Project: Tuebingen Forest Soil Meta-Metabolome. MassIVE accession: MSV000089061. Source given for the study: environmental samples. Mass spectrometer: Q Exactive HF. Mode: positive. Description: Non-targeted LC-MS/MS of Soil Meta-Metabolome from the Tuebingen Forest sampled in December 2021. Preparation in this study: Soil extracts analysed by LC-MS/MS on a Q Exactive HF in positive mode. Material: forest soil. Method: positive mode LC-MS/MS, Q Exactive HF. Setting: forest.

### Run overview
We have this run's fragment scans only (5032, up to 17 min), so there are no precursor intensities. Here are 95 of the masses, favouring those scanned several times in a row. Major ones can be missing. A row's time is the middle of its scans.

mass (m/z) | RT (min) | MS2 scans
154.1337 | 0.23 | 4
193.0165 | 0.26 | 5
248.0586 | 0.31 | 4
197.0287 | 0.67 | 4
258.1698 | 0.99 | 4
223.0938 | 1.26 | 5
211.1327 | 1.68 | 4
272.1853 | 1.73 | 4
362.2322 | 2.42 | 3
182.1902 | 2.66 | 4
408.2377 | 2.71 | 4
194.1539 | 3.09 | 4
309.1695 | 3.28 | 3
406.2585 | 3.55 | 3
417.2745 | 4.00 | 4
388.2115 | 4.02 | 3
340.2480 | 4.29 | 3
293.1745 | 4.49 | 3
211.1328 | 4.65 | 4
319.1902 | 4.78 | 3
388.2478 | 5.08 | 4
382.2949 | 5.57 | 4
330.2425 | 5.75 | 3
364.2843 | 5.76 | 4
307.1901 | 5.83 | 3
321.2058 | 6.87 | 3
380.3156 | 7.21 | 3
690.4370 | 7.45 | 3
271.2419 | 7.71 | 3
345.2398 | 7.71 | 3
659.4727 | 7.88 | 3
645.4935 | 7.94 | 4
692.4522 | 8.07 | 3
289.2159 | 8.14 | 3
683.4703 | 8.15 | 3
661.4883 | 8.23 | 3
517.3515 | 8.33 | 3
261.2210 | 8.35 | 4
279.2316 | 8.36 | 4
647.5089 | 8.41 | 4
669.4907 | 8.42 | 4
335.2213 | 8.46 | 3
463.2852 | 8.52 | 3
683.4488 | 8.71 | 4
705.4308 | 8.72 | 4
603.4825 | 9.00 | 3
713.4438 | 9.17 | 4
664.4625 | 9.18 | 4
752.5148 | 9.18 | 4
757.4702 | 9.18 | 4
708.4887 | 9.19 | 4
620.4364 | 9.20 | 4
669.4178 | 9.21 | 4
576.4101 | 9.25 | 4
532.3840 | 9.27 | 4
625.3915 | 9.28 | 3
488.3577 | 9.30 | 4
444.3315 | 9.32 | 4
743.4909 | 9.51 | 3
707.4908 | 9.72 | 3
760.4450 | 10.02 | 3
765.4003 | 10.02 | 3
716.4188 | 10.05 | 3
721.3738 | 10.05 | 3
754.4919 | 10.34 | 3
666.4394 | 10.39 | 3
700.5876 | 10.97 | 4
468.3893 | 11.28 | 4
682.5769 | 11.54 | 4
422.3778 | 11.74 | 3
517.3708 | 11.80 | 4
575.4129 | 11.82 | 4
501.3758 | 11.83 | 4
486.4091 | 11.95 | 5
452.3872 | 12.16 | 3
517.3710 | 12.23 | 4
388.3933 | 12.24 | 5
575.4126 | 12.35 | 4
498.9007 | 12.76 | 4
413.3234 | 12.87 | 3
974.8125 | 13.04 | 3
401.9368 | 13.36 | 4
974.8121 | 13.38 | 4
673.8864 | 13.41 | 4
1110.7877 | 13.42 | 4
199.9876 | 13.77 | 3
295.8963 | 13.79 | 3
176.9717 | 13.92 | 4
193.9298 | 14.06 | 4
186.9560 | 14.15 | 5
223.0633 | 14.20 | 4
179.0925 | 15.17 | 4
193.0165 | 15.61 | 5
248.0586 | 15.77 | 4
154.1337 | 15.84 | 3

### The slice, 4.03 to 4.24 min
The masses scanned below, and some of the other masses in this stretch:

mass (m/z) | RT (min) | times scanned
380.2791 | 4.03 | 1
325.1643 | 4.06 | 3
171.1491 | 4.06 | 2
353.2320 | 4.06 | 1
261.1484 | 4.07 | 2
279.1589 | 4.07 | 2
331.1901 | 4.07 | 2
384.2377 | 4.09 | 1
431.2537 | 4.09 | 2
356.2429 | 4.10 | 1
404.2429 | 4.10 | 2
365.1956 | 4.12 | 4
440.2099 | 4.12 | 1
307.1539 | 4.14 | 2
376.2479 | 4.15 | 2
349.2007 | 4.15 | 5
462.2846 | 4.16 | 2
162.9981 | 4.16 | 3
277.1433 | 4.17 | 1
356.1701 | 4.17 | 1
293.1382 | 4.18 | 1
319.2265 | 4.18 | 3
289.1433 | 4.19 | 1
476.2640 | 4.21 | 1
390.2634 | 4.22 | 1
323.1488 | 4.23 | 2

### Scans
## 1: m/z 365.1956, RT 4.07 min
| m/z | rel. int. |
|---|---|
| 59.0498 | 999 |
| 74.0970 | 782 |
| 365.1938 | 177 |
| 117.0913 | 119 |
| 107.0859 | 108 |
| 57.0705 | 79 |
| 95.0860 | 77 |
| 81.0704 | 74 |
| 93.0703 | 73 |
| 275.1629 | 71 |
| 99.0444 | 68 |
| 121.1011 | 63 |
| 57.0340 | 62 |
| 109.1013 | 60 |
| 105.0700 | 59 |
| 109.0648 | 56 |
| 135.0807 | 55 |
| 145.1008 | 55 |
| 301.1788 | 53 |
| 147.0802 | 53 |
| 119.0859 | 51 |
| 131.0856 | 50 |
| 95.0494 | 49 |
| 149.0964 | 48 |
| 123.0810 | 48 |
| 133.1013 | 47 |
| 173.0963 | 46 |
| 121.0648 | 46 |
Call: Likely formula C20H28O6 ([M+H]+, ion C20H29O6+). (p = 0.81).
Annotated peaks:
m/z 365.1938 C20H29O6+ precursor
m/z 173.0963 C12H13O+
m/z 135.0807 C9H11O+
m/z 123.0810 C8H11O+
m/z 121.0648 C8H9O+
m/z 119.0859 C9H11+
m/z 117.0913 C6H13O2+
m/z 109.1013 C8H13+
m/z 109.0648 C7H9O+
m/z 107.0859 C8H11+
m/z 105.0700 C8H9+
m/z 99.0444 C5H7O2+
m/z 95.0860 C7H11+
m/z 95.0494 C6H7O+
m/z 93.0703 C7H9+
m/z 81.0704 C6H9+
m/z 59.0498 C3H7O+
m/z 57.0705 C4H9+
m/z 57.0340 C3H5O+

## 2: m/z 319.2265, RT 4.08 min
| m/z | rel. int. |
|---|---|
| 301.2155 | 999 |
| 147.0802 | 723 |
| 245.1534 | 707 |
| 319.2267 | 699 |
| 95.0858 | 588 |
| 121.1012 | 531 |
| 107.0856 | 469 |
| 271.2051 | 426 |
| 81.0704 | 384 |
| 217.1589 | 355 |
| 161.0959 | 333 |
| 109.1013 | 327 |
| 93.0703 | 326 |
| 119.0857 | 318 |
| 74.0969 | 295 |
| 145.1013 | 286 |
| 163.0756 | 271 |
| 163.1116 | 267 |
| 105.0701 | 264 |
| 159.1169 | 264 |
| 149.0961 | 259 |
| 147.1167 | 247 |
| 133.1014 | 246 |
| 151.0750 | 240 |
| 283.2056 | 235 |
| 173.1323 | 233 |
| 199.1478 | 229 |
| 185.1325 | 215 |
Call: Likely formula C20H30O3 ([M+H]+, ion C20H31O3+). (p = 0.84).
Annotated peaks:
m/z 319.2267 C20H31O3+ precursor
m/z 283.2056 C20H27O+
m/z 271.2051 C19H27O+
m/z 245.1534 C16H21O2+
m/z 217.1589 C15H21O+
m/z 199.1478 C15H19+
m/z 185.1325 C14H17+
m/z 163.1116 C11H15O+
m/z 163.0756 C10H11O2+
m/z 161.0959 C11H13O+
m/z 151.0750 C9H11O2+
m/z 119.0857 C9H11+
m/z 109.1013 C8H13+
m/z 107.0856 C8H11+
m/z 105.0701 C8H9+
m/z 95.0858 C7H11+
m/z 93.0703 C7H9+
m/z 81.0704 C6H9+

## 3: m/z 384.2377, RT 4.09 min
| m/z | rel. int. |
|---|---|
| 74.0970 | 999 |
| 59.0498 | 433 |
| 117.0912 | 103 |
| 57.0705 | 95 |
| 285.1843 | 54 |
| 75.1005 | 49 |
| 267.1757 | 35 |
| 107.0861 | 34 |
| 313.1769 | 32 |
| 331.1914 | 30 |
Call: Ion formula C20H34NO6+; adduct and structure open. (p = 0.94).
Annotated peaks:
m/z 285.1843 C19H25O2+
m/z 117.0912 C6H13O2+
m/z 59.0498 C3H7O+
m/z 57.0705 C4H9+

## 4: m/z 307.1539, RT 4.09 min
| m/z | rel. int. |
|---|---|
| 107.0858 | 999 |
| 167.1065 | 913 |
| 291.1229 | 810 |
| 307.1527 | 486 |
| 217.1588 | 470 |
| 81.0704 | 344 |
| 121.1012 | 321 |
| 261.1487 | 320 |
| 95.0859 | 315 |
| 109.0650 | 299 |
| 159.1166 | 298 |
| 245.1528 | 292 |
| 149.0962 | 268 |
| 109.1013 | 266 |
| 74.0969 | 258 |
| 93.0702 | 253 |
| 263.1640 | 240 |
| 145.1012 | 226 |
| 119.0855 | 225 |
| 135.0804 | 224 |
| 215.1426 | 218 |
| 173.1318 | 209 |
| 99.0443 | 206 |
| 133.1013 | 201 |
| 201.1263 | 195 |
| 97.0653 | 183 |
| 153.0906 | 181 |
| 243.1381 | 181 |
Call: Likely formula C17H22O5 ([M+H]+, ion C17H23O5+). (p = 0.92).
Possible structures for C17H22O5 [M+H]+ (probability):
Tenulin, CC1CC2OC(=O)C3(C)C2C(OC3(C)O)C2(C)C(=O)C=CC12 (22%)
CC1CCC23C4C(=O)OC2(C1)OC1OC(=O)C4C1(C)C3(C)C (6%)
CC(C)(C)C1C2OC(=O)C1C1(C)CC3OC34C(=O)OC2C14C (5%)
other (67%)
Annotated peaks:
m/z 307.1527 C17H23O5+ precursor
m/z 291.1229 C16H19O5+
m/z 263.1640 C16H23O3+
m/z 261.1487 C16H21O3+
m/z 243.1381 C16H19O2+
m/z 217.1588 C15H21O+
m/z 215.1426 C15H19O+
m/z 167.1065 C10H15O2+
m/z 153.0906 C9H13O2+
m/z 135.0804 C9H11O+
m/z 119.0855 C9H11+
m/z 109.1013 C8H13+
m/z 109.0650 C7H9O+
m/z 107.0858 C8H11+
m/z 99.0443 C5H7O2+
m/z 97.0653 C6H9O+
m/z 95.0859 C7H11+
m/z 93.0702 C7H9+
m/z 81.0704 C6H9+

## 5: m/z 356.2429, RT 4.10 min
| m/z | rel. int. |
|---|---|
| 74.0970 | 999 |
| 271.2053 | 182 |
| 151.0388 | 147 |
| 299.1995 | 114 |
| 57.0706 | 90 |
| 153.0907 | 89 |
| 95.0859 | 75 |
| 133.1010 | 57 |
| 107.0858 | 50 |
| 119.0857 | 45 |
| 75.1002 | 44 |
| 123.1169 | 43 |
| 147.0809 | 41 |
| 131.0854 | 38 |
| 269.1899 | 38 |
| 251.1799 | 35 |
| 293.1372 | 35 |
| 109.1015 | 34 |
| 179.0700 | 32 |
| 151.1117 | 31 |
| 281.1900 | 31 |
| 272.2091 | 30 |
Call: Ion formula C19H34NO5+; adduct and structure open. A better scan would help confirm this. (p = 0.94).
Annotated peaks:
m/z 153.0907 C9H13O2+
m/z 151.0388 C8H7O3+
m/z 119.0857 C9H11+
m/z 107.0858 C8H11+
m/z 95.0859 C7H11+
m/z 57.0706 C4H9+

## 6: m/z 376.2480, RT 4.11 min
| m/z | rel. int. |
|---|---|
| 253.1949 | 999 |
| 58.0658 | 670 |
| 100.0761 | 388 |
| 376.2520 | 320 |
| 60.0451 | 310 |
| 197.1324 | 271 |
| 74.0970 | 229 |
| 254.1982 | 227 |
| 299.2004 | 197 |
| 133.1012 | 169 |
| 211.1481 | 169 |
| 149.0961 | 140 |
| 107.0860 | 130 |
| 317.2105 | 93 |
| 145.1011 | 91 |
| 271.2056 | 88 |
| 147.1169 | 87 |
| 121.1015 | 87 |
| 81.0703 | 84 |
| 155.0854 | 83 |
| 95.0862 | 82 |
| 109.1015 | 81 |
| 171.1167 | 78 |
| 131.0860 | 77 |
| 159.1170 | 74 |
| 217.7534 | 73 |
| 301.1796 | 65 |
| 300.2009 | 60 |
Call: Ion formula C22H34NO4+; adduct and structure open. (p = 0.99).
Annotated peaks:
m/z 376.2520 C22H34NO4+ precursor
m/z 301.1796 C19H25O3+
m/z 299.2004 C20H27O2+
m/z 271.2056 C19H27O+
m/z 253.1949 C19H25+
m/z 211.1481 C16H19+
m/z 197.1324 C15H17+
m/z 155.0854 C12H11+
m/z 109.1015 C8H13+
m/z 107.0860 C8H11+
m/z 100.0761 C5H10NO+
m/z 95.0862 C7H11+
m/z 81.0703 C6H9+
m/z 74.0970 C4H12N+
m/z 60.0451 C2H6NO+
m/z 58.0658 C3H8N+

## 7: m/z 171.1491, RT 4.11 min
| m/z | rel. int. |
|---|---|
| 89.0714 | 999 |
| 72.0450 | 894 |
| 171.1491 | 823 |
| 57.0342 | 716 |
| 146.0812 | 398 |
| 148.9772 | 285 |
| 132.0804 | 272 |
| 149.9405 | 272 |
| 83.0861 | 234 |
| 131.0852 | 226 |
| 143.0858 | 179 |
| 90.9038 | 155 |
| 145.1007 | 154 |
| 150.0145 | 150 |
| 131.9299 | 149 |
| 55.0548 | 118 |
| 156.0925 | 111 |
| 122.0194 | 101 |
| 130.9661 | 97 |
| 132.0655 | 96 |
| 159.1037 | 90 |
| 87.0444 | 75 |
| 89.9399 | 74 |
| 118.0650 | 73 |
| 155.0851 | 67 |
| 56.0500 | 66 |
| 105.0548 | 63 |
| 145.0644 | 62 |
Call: Likely formula C9H18N2O ([M+H]+, ion C9H19N2O+). (p = 0.80).
Annotated peaks:
m/z 171.1491 C9H19N2O+ precursor
m/z 89.0714 C3H9N2O+
m/z 83.0861 C6H11+
m/z 72.0450 C3H6NO+
m/z 57.0342 C3H5O+
m/z 56.0500 C3H6N+
m/z 55.0548 C4H7+

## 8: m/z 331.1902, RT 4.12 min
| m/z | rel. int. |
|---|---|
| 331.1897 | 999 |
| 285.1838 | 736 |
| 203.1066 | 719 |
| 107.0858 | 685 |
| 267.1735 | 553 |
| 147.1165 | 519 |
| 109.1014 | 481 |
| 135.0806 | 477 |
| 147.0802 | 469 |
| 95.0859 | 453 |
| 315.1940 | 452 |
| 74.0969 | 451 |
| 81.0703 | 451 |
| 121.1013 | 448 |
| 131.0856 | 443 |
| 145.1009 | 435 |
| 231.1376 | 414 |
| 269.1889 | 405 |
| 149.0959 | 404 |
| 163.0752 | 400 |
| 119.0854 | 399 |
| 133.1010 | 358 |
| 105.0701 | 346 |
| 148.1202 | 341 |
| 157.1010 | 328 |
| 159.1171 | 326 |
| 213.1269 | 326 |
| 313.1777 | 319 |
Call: Ion formula C20H27O4+; adduct and structure open. (p = 1.00).
Annotated peaks:
m/z 331.1897 C20H27O4+ precursor
m/z 231.1376 C15H19O2+
m/z 213.1269 C15H17O+
m/z 203.1066 C13H15O2+
m/z 163.0752 C10H11O2+
m/z 135.0806 C9H11O+
m/z 119.0854 C9H11+
m/z 109.1014 C8H13+
m/z 107.0858 C8H11+
m/z 105.0701 C8H9+
m/z 95.0859 C7H11+
m/z 81.0703 C6H9+

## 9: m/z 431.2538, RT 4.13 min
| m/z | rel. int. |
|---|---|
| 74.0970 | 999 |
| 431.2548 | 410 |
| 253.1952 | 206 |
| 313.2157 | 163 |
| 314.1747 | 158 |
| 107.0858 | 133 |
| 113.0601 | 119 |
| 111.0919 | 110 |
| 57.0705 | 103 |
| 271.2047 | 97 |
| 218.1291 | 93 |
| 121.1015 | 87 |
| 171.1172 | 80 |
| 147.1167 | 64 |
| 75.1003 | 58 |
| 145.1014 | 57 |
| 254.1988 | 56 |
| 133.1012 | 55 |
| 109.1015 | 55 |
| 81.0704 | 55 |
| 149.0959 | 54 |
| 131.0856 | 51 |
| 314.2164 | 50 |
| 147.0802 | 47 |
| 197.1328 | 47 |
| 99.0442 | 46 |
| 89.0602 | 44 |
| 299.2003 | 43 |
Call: Best ion formula, uncertain: C24H35N2O5+. Another ion of the same compound would help confirm this. (p = 0.74).
Annotated peaks:
m/z 431.2548 C24H35N2O5+ precursor
m/z 314.1747 C19H24NO3+
m/z 313.2157 C21H29O2+
m/z 299.2003 C20H27O2+
m/z 253.1952 C19H25+
m/z 197.1328 C15H17+
m/z 113.0601 C6H9O2+
m/z 111.0919 C6H11N2+
m/z 109.1015 C8H13+
m/z 107.0858 C8H11+
m/z 99.0442 C5H7O2+
m/z 81.0704 C6H9+
m/z 74.0970 C4H12N+
m/z 57.0705 C4H9+

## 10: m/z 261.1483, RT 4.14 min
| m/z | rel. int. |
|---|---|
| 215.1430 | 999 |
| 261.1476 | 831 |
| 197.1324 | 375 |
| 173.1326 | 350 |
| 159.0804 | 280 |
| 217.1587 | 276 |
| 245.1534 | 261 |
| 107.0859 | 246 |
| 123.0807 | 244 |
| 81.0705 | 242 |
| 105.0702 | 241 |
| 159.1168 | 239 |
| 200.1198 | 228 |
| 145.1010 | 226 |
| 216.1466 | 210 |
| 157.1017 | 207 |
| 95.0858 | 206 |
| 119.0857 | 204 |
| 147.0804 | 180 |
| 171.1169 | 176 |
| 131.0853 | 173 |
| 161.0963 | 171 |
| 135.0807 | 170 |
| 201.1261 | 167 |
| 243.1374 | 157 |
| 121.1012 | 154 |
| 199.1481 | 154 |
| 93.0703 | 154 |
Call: Ion formula C16H21O3+; adduct and structure open. (p = 1.00).
Annotated peaks:
m/z 261.1476 C16H21O3+ precursor
m/z 243.1374 C16H19O2+
m/z 217.1587 C15H21O+
m/z 215.1430 C15H19O+
m/z 200.1198 C14H16O+•
m/z 199.1481 C15H19+
m/z 197.1324 C15H17+
m/z 161.0963 C11H13O+
m/z 159.0804 C11H11O+
m/z 135.0807 C9H11O+
m/z 123.0807 C8H11O+
m/z 119.0857 C9H11+
m/z 107.0859 C8H11+
m/z 105.0702 C8H9+
m/z 95.0858 C7H11+
m/z 93.0703 C7H9+
m/z 81.0705 C6H9+

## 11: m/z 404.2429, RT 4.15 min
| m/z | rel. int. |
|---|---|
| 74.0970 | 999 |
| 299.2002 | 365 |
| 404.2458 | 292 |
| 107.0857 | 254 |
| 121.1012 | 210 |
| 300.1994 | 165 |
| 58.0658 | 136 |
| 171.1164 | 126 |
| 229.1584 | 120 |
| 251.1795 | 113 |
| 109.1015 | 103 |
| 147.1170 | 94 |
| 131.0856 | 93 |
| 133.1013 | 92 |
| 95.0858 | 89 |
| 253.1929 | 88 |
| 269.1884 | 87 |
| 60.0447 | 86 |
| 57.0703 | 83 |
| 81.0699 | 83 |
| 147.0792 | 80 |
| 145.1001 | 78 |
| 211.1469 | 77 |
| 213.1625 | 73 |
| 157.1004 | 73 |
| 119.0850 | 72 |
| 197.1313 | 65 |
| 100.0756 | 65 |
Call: Best ion formula, uncertain: C23H34NO5+. A better scan would help confirm this. (p = 0.70).
Annotated peaks:
m/z 404.2458 C23H34NO5+ precursor
m/z 299.2002 C20H27O2+
m/z 251.1795 C19H23+
m/z 229.1584 C16H21O+
m/z 119.0850 C9H11+
m/z 109.1015 C8H13+
m/z 107.0857 C8H11+
m/z 100.0756 C5H10NO+
m/z 95.0858 C7H11+
m/z 81.0699 C6H9+
m/z 74.0970 C4H12N+
m/z 60.0447 C2H6NO+
m/z 58.0658 C3H8N+
m/z 57.0703 C4H9+

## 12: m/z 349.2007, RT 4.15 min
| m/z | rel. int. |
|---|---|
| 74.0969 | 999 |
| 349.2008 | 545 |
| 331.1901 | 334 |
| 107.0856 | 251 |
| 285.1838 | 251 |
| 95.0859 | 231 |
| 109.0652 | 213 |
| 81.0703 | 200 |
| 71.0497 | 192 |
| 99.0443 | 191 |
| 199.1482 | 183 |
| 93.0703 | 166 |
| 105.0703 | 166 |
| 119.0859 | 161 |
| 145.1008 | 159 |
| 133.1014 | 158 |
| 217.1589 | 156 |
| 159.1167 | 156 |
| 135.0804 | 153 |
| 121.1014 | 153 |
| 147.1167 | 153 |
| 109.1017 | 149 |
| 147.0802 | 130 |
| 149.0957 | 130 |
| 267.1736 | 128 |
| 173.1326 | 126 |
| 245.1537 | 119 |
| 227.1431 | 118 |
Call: Likely formula C20H28O5 ([M+H]+, ion C20H29O5+). (p = 0.84).
Annotated peaks:
m/z 349.2008 C20H29O5+ precursor
m/z 331.1901 C20H27O4+
m/z 245.1537 C16H21O2+
m/z 227.1431 C16H19O+
m/z 217.1589 C15H21O+
m/z 199.1482 C15H19+
m/z 135.0804 C9H11O+
m/z 119.0859 C9H11+
m/z 109.1017 C8H13+
m/z 109.0652 C7H9O+
m/z 107.0856 C8H11+
m/z 105.0703 C8H9+
m/z 99.0443 C5H7O2+
m/z 95.0859 C7H11+
m/z 93.0703 C7H9+
m/z 81.0703 C6H9+
m/z 71.0497 C4H7O+

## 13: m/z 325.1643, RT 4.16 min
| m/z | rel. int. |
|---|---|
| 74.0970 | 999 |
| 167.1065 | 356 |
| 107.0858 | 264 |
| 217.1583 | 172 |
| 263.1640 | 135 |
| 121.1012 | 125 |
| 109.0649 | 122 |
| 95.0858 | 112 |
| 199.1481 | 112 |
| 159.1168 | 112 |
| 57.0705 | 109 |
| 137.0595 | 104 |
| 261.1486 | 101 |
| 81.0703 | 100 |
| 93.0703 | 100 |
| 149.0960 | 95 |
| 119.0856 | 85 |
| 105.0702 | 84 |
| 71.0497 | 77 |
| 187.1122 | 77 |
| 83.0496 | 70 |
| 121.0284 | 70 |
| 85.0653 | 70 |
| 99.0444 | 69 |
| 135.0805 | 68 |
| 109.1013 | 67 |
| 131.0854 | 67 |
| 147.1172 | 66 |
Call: Likely formula C17H24O6 ([M+H]+, ion C17H25O6+). (p = 0.86).
Annotated peaks:
m/z 263.1640 C16H23O3+
m/z 261.1486 C16H21O3+
m/z 217.1583 C15H21O+
m/z 199.1481 C15H19+
m/z 187.1122 C13H15O+
m/z 167.1065 C10H15O2+
m/z 137.0595 C8H9O2+
m/z 135.0805 C9H11O+
m/z 121.0284 C7H5O2+
m/z 119.0856 C9H11+
m/z 109.1013 C8H13+
m/z 109.0649 C7H9O+
m/z 107.0858 C8H11+
m/z 105.0702 C8H9+
m/z 99.0444 C5H7O2+
m/z 95.0858 C7H11+
m/z 93.0703 C7H9+
m/z 85.0653 C5H9O+
m/z 83.0496 C5H7O+
m/z 81.0703 C6H9+
m/z 71.0497 C4H7O+
m/z 57.0705 C4H9+

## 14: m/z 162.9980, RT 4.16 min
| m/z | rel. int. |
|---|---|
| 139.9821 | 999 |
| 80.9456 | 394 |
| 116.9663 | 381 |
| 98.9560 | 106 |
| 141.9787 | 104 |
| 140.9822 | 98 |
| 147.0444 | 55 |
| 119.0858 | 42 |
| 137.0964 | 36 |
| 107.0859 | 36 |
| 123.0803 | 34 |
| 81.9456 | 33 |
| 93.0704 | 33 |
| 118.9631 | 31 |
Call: Reads as inorganic or metal-containing ion. (p = 0.80)

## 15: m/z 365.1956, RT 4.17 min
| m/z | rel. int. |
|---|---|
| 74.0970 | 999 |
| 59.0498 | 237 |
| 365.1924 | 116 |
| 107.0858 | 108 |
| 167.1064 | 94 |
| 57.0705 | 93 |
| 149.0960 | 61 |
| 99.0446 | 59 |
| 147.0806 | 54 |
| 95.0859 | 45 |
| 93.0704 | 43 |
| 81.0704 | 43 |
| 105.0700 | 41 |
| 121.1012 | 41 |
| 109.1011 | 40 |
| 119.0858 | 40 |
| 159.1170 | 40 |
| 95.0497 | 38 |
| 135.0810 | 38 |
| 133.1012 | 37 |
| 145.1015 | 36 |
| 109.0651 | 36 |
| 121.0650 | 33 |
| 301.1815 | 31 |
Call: Likely formula C20H28O6 ([M+H]+, ion C20H29O6+). Much of the strong signal is not assigned to this ion.

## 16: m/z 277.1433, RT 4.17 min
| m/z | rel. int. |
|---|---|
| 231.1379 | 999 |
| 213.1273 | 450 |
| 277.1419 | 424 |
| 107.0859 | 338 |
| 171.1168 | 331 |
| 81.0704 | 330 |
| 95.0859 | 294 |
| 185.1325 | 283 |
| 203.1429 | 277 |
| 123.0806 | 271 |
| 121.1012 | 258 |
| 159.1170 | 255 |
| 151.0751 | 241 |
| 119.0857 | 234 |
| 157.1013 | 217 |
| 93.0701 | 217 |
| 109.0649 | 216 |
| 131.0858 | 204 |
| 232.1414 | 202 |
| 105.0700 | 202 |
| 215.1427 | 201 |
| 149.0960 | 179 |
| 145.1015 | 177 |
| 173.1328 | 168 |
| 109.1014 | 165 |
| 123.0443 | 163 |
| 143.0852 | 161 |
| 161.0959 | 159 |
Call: Ion formula C16H21O4+; adduct and structure open. (p = 0.99).
Annotated peaks:
m/z 277.1419 C16H21O4+ precursor
m/z 231.1379 C15H19O2+
m/z 215.1427 C15H19O+
m/z 213.1273 C15H17O+
m/z 203.1429 C14H19O+
m/z 185.1325 C14H17+
m/z 161.0959 C11H13O+
m/z 151.0751 C9H11O2+
m/z 143.0852 C11H11+
m/z 123.0806 C8H11O+
m/z 123.0443 C7H7O2+
m/z 119.0857 C9H11+
m/z 109.1014 C8H13+
m/z 109.0649 C7H9O+
m/z 107.0859 C8H11+
m/z 105.0700 C8H9+
m/z 95.0859 C7H11+
m/z 93.0701 C7H9+
m/z 81.0704 C6H9+

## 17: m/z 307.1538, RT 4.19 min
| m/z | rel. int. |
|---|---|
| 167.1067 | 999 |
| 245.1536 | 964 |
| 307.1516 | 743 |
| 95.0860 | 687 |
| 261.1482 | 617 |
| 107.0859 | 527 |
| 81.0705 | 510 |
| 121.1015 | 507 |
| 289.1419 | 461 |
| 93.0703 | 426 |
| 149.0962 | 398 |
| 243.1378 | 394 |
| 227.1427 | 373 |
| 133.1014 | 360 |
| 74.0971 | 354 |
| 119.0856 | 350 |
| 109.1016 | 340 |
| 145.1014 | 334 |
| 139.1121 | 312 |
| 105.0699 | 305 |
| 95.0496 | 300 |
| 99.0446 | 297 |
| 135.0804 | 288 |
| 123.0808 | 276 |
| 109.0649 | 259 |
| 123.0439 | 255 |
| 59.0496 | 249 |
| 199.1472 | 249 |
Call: Mass differences fit CH2O2 to 261.1482, CH2O2 + H2O to 243.1378. Fragments with one fitting formula: 139.1121 C9H15O+, 135.0804 C9H11O+, 123.0808 C8H11O+, 123.0439 C7H7O2+, 119.0856 C9H11+, 109.1016 C8H13+, 109.0649 C7H9O+, 107.0859 C8H11+, 105.0699 C8H9+, 99.0446 C5H7O2+, 95.0860 C7H11+, 95.0496 C6H7O+, 93.0703 C7H9+, 59.0496 C3H7O+.

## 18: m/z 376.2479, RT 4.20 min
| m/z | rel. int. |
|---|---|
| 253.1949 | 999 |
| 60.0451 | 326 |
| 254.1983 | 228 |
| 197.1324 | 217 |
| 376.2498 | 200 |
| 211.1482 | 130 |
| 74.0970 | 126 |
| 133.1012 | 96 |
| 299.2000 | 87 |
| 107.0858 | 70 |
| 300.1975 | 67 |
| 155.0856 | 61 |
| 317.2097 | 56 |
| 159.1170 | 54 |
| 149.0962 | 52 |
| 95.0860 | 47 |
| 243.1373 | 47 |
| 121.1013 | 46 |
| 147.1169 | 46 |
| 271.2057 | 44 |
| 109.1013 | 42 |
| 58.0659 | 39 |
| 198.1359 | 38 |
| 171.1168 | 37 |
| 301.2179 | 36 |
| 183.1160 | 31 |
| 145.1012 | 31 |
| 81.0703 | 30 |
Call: Ion formula C22H34NO4+; adduct and structure open. (p = 1.00).
Annotated peaks:
m/z 376.2498 C22H34NO4+ precursor
m/z 299.2000 C20H27O2+
m/z 271.2057 C19H27O+
m/z 253.1949 C19H25+
m/z 243.1373 C16H19O2+
m/z 211.1482 C16H19+
m/z 197.1324 C15H17+
m/z 155.0856 C12H11+
m/z 109.1013 C8H13+
m/z 107.0858 C8H11+
m/z 95.0860 C7H11+

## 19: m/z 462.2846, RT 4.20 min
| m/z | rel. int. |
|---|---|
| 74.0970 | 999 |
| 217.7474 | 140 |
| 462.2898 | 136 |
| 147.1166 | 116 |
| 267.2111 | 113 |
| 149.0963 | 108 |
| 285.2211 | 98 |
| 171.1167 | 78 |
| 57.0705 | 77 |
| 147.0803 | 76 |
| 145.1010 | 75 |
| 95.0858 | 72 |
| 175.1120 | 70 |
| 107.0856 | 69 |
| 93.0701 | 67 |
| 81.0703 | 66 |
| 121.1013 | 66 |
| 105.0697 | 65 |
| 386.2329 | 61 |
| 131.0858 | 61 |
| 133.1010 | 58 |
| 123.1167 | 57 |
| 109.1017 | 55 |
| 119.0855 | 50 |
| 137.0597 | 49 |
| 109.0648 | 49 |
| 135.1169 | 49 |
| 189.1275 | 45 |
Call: Best ion formula, uncertain: C26H40NO6+. (p = 0.82).
Annotated peaks:
m/z 462.2898 C26H40NO6+ precursor
m/z 386.2329 C23H32NO4+
m/z 285.2211 C20H29O+
m/z 267.2111 C20H27+
m/z 189.1275 C13H17O+
m/z 175.1120 C12H15O+
m/z 137.0597 C8H9O2+
m/z 119.0855 C9H11+
m/z 109.1017 C8H13+
m/z 109.0648 C7H9O+
m/z 107.0856 C8H11+
m/z 105.0697 C8H9+
m/z 95.0858 C7H11+
m/z 93.0701 C7H9+
m/z 81.0703 C6H9+
m/z 74.0970 C4H12N+
m/z 57.0705 C4H9+

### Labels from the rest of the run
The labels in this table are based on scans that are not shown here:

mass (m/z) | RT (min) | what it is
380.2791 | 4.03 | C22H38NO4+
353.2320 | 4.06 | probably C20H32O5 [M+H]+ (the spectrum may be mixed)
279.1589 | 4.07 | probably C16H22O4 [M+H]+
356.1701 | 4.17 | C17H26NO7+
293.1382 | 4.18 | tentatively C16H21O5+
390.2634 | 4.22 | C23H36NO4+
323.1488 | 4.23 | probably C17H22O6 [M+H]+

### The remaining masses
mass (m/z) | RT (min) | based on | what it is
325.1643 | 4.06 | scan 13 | probably C17H24O6 [M+H]+
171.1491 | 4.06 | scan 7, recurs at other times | probably C9H18N2O [M+H]+ (perhaps background, or a peak's tail)
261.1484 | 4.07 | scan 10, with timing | probably [M+H-H2O]+ of the molecule that gives 279.1589 (C16H22O4)
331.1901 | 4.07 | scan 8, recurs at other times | C20H27O4+ (perhaps background, or a peak's tail)
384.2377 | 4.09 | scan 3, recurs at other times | C20H34NO6+ (perhaps background, or a peak's tail)
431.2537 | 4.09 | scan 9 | tentatively C24H35N2O5+
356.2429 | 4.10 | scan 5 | probably C19H34NO5+
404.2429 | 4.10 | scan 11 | tentatively C23H34NO5+
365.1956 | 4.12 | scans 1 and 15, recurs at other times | probably C20H28O6 [M+H]+ (perhaps background, or a peak's tail)
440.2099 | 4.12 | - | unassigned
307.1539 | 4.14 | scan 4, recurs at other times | probably C17H22O5 [M+H]+ (perhaps background, or a peak's tail)
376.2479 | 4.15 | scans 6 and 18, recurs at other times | C22H34NO4+ (perhaps background, or a peak's tail)
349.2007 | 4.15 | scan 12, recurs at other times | probably C20H28O5 [M+H]+ (perhaps background, or a peak's tail)
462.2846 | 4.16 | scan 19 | tentatively C26H40NO6+
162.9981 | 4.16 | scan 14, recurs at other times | probably an inorganic or metal-containing ion (perhaps background, or a peak's tail)
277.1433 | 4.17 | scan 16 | C16H21O4+
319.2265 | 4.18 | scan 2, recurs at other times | probably C20H30O3 [M+H]+ (perhaps background, or a peak's tail)
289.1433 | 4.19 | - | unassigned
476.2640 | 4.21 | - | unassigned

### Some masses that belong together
- At 4.07 min, 2 masses probably come from one molecule, C16H22O4: 279.1589 [M+H]+ and 261.1484 [M+H-H2O]+.